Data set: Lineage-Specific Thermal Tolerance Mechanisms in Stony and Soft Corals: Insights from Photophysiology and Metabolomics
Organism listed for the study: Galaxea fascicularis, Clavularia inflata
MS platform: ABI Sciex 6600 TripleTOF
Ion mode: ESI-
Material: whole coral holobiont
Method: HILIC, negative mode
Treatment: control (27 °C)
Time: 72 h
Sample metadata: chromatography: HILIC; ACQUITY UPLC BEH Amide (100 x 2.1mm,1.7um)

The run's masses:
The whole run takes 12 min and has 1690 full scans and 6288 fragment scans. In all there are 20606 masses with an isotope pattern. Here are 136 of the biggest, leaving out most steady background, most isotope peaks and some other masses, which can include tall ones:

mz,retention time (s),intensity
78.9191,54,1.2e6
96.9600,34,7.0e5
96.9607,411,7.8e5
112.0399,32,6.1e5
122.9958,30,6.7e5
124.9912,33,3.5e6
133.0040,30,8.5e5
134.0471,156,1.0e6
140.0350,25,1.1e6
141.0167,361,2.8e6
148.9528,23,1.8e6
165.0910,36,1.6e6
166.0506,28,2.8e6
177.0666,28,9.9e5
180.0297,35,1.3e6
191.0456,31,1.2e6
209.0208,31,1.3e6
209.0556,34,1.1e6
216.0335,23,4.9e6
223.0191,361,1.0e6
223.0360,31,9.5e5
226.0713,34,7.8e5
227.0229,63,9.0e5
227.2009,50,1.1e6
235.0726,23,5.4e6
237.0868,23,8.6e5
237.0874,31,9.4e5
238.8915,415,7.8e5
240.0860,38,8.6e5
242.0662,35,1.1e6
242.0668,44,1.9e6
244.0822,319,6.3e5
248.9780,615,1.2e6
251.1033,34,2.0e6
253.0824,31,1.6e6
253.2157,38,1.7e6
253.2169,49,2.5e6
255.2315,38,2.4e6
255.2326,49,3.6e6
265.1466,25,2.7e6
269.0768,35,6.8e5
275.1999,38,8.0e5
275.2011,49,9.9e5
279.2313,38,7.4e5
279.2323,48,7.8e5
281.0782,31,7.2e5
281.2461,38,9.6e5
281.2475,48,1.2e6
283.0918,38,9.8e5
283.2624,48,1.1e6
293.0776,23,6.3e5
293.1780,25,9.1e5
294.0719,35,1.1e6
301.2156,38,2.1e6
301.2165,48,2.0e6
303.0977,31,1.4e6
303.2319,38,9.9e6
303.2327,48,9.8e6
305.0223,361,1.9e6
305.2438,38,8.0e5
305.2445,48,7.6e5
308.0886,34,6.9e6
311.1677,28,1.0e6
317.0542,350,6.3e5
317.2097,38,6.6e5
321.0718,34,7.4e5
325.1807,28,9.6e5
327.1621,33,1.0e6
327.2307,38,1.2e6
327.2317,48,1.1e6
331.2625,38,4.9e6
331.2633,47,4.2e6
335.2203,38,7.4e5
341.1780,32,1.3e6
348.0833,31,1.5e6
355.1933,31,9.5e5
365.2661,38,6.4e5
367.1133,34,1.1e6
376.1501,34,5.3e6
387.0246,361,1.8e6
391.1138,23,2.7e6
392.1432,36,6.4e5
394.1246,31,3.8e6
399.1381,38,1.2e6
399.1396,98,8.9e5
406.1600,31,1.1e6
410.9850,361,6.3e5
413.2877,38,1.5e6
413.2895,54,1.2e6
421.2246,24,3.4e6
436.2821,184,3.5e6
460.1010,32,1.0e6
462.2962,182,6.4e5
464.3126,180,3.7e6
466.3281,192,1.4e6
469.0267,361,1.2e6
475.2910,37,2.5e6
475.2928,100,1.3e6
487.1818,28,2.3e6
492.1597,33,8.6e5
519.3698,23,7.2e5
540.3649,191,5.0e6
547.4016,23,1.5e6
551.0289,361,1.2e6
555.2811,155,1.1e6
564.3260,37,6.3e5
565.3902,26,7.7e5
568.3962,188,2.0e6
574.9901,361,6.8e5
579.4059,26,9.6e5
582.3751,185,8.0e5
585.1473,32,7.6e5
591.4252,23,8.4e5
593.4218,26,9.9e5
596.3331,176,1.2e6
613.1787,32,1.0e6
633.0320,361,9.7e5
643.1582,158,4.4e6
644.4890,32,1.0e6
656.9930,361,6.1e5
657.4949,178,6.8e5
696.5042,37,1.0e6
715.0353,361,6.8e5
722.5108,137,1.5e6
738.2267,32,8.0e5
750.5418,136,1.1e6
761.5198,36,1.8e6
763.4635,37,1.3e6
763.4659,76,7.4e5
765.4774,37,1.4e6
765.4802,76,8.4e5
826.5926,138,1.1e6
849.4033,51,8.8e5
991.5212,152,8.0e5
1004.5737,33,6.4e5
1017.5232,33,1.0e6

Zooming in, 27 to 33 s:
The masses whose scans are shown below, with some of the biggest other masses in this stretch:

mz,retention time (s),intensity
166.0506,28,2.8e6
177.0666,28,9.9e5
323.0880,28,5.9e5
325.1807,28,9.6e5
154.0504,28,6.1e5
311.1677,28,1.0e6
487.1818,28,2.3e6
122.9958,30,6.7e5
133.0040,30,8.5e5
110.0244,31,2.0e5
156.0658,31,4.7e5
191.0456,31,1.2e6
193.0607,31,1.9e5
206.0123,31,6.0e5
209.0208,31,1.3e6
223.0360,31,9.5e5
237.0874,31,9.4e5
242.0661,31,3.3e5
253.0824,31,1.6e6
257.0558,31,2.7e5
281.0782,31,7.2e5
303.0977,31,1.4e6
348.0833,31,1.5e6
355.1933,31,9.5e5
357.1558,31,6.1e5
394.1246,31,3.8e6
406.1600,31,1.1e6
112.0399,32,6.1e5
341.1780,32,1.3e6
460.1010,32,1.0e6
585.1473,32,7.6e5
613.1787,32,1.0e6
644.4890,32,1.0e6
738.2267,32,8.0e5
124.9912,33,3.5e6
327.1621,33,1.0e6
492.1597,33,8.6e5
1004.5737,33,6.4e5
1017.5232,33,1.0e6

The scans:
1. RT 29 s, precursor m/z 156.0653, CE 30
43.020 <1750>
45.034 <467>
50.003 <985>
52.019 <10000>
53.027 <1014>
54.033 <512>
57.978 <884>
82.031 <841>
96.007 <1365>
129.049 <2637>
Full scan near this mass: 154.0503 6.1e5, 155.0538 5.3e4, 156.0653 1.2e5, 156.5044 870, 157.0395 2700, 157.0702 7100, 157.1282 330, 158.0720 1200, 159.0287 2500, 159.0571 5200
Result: Ion C7H10NO3-, likely [M-H]- of C7H11NO3; structure open. Confidence 0.71.
Possible structures for C7H11NO3 [M-H]- (probability): ethyl 2-cyano-3-methoxypropanoate, CCOC(=O)C(C#N)COC: 0.15 | other: 0.85
Peak assignments: 43.020 C2H3O- | 45.034 C2H5O- | 50.003 C3N- | 52.019 C3H2N- | 54.033 C3H4N- | 82.031 C4H4NO- loss of C3H6O2

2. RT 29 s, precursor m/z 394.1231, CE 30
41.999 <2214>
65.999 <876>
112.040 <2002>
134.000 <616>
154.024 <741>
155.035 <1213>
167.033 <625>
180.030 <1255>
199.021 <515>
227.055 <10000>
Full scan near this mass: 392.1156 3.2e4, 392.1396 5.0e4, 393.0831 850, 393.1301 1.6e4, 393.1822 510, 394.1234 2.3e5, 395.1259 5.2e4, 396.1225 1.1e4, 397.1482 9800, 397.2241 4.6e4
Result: Ranked ion formulas (unconfirmed): C17H20N3O8- 0.31.

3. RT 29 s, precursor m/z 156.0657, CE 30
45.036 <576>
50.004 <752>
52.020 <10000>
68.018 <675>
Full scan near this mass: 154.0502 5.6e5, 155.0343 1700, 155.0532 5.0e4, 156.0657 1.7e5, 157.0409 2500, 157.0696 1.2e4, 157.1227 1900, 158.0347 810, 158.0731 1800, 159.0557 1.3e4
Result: The ion is C7H10NO3-. Confidence 0.99.
Peak assignments: 45.036 C2H5O- | 50.004 C3N- | 52.020 C3H2N-

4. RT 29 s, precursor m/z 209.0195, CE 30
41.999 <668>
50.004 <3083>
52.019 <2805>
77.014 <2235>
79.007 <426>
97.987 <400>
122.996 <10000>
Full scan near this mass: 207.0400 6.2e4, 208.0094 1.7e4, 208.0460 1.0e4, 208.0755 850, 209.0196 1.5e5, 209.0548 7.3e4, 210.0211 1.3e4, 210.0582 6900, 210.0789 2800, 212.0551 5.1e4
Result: Level 4: C8H6N2O5 | [M-H]-.
Peak assignments: 41.999 CNO- | 50.004 C3N- | 52.019 C3H2N- | 77.014 C4HN2- | 97.987 C3NO3-

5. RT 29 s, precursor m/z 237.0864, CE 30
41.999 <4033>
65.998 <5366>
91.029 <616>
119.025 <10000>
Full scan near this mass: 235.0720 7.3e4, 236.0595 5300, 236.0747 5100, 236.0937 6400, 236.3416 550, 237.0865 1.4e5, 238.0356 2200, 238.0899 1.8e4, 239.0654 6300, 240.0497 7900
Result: Ion C11H13N2O4-, likely [M-H]- of C11H14N2O4; structure open. Confidence 0.97.
Peak assignments: 41.999 CNO- | 65.998 C3NO- | 91.029 C5H3N2-

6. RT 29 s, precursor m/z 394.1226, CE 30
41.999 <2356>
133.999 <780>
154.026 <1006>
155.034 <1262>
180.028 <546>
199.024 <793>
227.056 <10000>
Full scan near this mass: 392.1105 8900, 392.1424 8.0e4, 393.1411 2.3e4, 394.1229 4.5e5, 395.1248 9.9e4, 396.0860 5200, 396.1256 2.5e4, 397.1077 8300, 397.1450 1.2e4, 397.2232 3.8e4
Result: Ranked ion formulas (unconfirmed): C17H20N3O8- 0.27.

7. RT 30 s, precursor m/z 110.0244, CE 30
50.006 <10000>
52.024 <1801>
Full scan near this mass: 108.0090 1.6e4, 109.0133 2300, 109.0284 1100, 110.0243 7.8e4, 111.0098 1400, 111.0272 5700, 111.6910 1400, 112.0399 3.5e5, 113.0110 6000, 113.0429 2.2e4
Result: Best ion formula, uncertain: C5H4NO2-. Much of the strong signal is not assigned to this ion.

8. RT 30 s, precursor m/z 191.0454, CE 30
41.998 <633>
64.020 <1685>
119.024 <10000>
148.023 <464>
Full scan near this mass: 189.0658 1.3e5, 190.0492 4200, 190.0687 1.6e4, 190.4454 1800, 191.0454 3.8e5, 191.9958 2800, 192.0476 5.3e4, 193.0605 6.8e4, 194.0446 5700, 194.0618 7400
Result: The ion is C9H7N2O3-. Confidence 1.00.
Peak assignments: 41.998 CNO- | 64.020 C4H2N-

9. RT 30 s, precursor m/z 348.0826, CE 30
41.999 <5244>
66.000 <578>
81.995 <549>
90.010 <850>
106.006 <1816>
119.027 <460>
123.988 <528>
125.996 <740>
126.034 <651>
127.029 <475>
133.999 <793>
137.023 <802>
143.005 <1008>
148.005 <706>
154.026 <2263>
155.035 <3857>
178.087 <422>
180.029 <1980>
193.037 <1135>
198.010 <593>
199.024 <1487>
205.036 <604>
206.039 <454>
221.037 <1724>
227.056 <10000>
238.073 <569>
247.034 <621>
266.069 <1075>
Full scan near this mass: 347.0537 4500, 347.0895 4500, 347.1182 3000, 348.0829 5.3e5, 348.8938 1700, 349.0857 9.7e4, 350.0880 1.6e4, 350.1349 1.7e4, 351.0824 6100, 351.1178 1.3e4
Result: Ranked ion formulas (unconfirmed): C15H14N3O7- 0.66. Top candidate: [M-H]- of C15H15N3O7. Under C15H14N3O7-: fragments: 247.034 C11H7N2O5-, 238.073 C11H12NO5-, 227.056 C10H11O6-, 206.039 C5H8N3O6-, 205.036 C7H9O7-, 199.024 C8H7O6-, 180.029 C8H6NO4-, 155.035 C7H7O4-, 154.026 C5H4N3O3-, 137.023 C7H5O3-, 123.988 CH2NO6-, 90.010 C4N3-, 81.995 C3NO2-, 66.000 C3NO-, 41.999 CNO-.

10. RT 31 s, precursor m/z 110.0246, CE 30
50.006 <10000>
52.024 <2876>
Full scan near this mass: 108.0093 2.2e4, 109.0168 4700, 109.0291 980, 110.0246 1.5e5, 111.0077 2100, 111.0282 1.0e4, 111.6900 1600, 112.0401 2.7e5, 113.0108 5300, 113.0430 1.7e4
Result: Best ion formula, uncertain: C5H4NO2-. Much of the strong signal is not assigned to this ion.

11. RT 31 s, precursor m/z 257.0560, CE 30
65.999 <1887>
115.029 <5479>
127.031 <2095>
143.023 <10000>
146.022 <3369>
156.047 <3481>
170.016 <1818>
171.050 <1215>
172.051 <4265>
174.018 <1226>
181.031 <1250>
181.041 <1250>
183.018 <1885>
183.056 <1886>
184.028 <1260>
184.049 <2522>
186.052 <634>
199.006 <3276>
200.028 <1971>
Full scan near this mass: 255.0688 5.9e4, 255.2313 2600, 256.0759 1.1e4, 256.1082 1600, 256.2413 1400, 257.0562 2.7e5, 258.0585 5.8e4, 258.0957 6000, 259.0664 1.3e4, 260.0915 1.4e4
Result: Best ion formula, uncertain: C13H9N2O4-. This scan alone may not settle the call. Confidence 0.83.
Peak assignments: 65.999 C3NO- | 156.047 C10H6NO- | 183.056 C11H7N2O- loss of C2H2O3

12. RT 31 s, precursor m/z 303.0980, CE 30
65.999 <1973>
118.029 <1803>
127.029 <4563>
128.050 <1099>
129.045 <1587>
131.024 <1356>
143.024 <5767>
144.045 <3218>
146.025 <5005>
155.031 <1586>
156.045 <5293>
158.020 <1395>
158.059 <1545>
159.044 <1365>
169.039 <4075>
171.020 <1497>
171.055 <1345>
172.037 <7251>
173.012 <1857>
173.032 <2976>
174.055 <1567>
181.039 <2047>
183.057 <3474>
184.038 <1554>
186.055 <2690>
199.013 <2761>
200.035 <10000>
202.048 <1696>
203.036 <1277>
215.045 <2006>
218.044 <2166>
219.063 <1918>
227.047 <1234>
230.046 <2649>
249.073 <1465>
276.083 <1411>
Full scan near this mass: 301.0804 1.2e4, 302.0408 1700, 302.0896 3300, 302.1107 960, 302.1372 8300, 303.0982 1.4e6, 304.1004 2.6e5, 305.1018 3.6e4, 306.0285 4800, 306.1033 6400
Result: Ion C15H15N2O5-, likely [M-H]- of C15H16N2O5; structure open. Confidence 0.82.
Peak assignments: 65.999 C3NO- | 118.029 C7H4NO- | 128.050 C9H6N- | 129.045 C8H5N2- | 144.045 C9H6NO- | 156.045 C10H6NO- | 159.044 C10H7O2- | 171.055 C10H7N2O- | 174.055 C10H8NO2- | 183.057 C11H7N2O- | 186.055 C11H8NO2- | 200.035 C11H6NO3- | 203.036 C11H7O4- | 215.045 C11H7N2O3- loss of C4H8O2 | 218.044 C11H8NO4- loss of C4H7NO | 227.047 C12H7N2O3- loss of C3H8O2 | 230.046 C12H8NO4- loss of C3H7NO

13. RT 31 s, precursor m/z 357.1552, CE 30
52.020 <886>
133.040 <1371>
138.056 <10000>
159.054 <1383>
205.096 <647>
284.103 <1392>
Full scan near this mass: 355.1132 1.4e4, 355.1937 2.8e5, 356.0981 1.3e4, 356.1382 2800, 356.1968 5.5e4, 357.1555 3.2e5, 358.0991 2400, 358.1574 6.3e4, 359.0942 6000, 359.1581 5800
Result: Small ions: 52.020 C3H2N-. Ranked ion formulas (unconfirmed): C18H21N4O4- 0.46.

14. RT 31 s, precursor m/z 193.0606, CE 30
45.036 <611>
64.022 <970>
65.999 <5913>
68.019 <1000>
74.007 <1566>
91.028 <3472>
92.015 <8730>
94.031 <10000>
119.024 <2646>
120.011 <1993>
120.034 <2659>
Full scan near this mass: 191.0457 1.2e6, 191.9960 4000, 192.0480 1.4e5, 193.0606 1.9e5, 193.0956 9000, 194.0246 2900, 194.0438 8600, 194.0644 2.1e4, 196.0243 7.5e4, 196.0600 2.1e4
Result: Best ion formula, uncertain: C9H9N2O3-. Confidence 0.80.
Peak assignments: 45.036 C2H5O- | 65.999 C3NO- | 91.028 C5H3N2- | 94.031 C5H4NO- loss of C4H5NO2

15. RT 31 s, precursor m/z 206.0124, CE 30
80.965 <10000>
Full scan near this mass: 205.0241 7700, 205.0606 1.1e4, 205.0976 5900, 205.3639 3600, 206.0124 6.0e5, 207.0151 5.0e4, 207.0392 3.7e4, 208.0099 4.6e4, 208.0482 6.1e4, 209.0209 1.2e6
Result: Ion C6H8NO5S-, likely [M-H]- of C6H9NO5S; structure open. Confidence 0.98.
Possible structures for C6H9NO5S [M-H]- (probability): 1-ethyl-2,5-dioxopyrrolidine-3-sulfonic acid, CCN1C(=O)CC(S(=O)(=O)O)C1=O: 0.15 | other: 0.85
Peak assignments: 80.965 HO3S-

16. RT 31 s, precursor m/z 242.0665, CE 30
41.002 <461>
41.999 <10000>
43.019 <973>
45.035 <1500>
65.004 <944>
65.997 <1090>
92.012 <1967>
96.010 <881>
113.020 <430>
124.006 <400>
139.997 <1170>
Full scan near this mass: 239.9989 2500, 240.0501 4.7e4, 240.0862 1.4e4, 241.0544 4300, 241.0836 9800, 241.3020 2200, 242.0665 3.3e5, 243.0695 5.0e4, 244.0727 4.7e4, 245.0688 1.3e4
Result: The ion is C10H12NO6-. Confidence 0.99.
Peak assignments: 41.002 C2HO- | 41.999 CNO- | 43.019 C2H3O- | 45.035 C2H5O- | 65.004 C4HO- | 65.997 C3NO- | 96.010 C4H2NO2-

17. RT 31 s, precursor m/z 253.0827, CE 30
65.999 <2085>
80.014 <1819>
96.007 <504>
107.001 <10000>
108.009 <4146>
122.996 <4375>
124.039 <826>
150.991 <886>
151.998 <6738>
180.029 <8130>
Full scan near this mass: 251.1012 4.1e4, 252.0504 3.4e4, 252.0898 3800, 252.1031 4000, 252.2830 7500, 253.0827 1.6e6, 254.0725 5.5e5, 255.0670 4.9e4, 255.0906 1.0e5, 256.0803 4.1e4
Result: Best ion formula, uncertain: C11H13N2O5-. This ion alone may not settle the call. Confidence 0.74.
Peak assignments: 65.999 C3NO- | 80.014 C4H2NO- | 96.007 C4H2NO2- | 124.039 C6H6NO2- | 180.029 C8H6NO4- loss of C3H7NO

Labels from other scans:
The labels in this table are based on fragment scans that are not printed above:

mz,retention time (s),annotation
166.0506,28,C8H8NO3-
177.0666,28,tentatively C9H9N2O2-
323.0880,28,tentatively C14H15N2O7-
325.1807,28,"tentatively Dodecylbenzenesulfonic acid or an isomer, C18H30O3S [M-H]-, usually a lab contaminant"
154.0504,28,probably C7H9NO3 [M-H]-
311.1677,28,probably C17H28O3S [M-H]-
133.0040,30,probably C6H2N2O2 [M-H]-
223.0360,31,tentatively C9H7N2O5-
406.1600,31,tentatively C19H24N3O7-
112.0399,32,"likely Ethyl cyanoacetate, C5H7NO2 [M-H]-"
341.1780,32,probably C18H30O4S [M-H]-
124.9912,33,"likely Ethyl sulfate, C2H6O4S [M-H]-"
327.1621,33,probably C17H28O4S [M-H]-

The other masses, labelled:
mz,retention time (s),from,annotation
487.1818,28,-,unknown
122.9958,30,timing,probably an in-source fragment of the molecule that gives 253.0824 (tentatively C11H13N2O5-)
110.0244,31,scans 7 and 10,tentatively C5H4NO2- (the spectrum may be mixed)
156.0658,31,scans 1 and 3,probably C7H11NO3 [M-H]-
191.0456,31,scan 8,C9H7N2O3-
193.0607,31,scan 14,tentatively C9H9N2O3-
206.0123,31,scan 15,probably C6H9NO5S [M-H]-
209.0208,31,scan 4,probably C8H6N2O5 [M-H]-
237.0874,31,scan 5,probably C11H14N2O4 [M-H]-
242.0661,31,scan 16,C10H12NO6-
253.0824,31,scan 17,tentatively C11H13N2O5-
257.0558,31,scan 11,tentatively C13H9N2O4-
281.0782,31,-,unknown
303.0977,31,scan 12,probably C15H16N2O5 [M-H]-
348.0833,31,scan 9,unknown
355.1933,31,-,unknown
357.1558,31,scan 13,unknown
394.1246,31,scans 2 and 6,unknown
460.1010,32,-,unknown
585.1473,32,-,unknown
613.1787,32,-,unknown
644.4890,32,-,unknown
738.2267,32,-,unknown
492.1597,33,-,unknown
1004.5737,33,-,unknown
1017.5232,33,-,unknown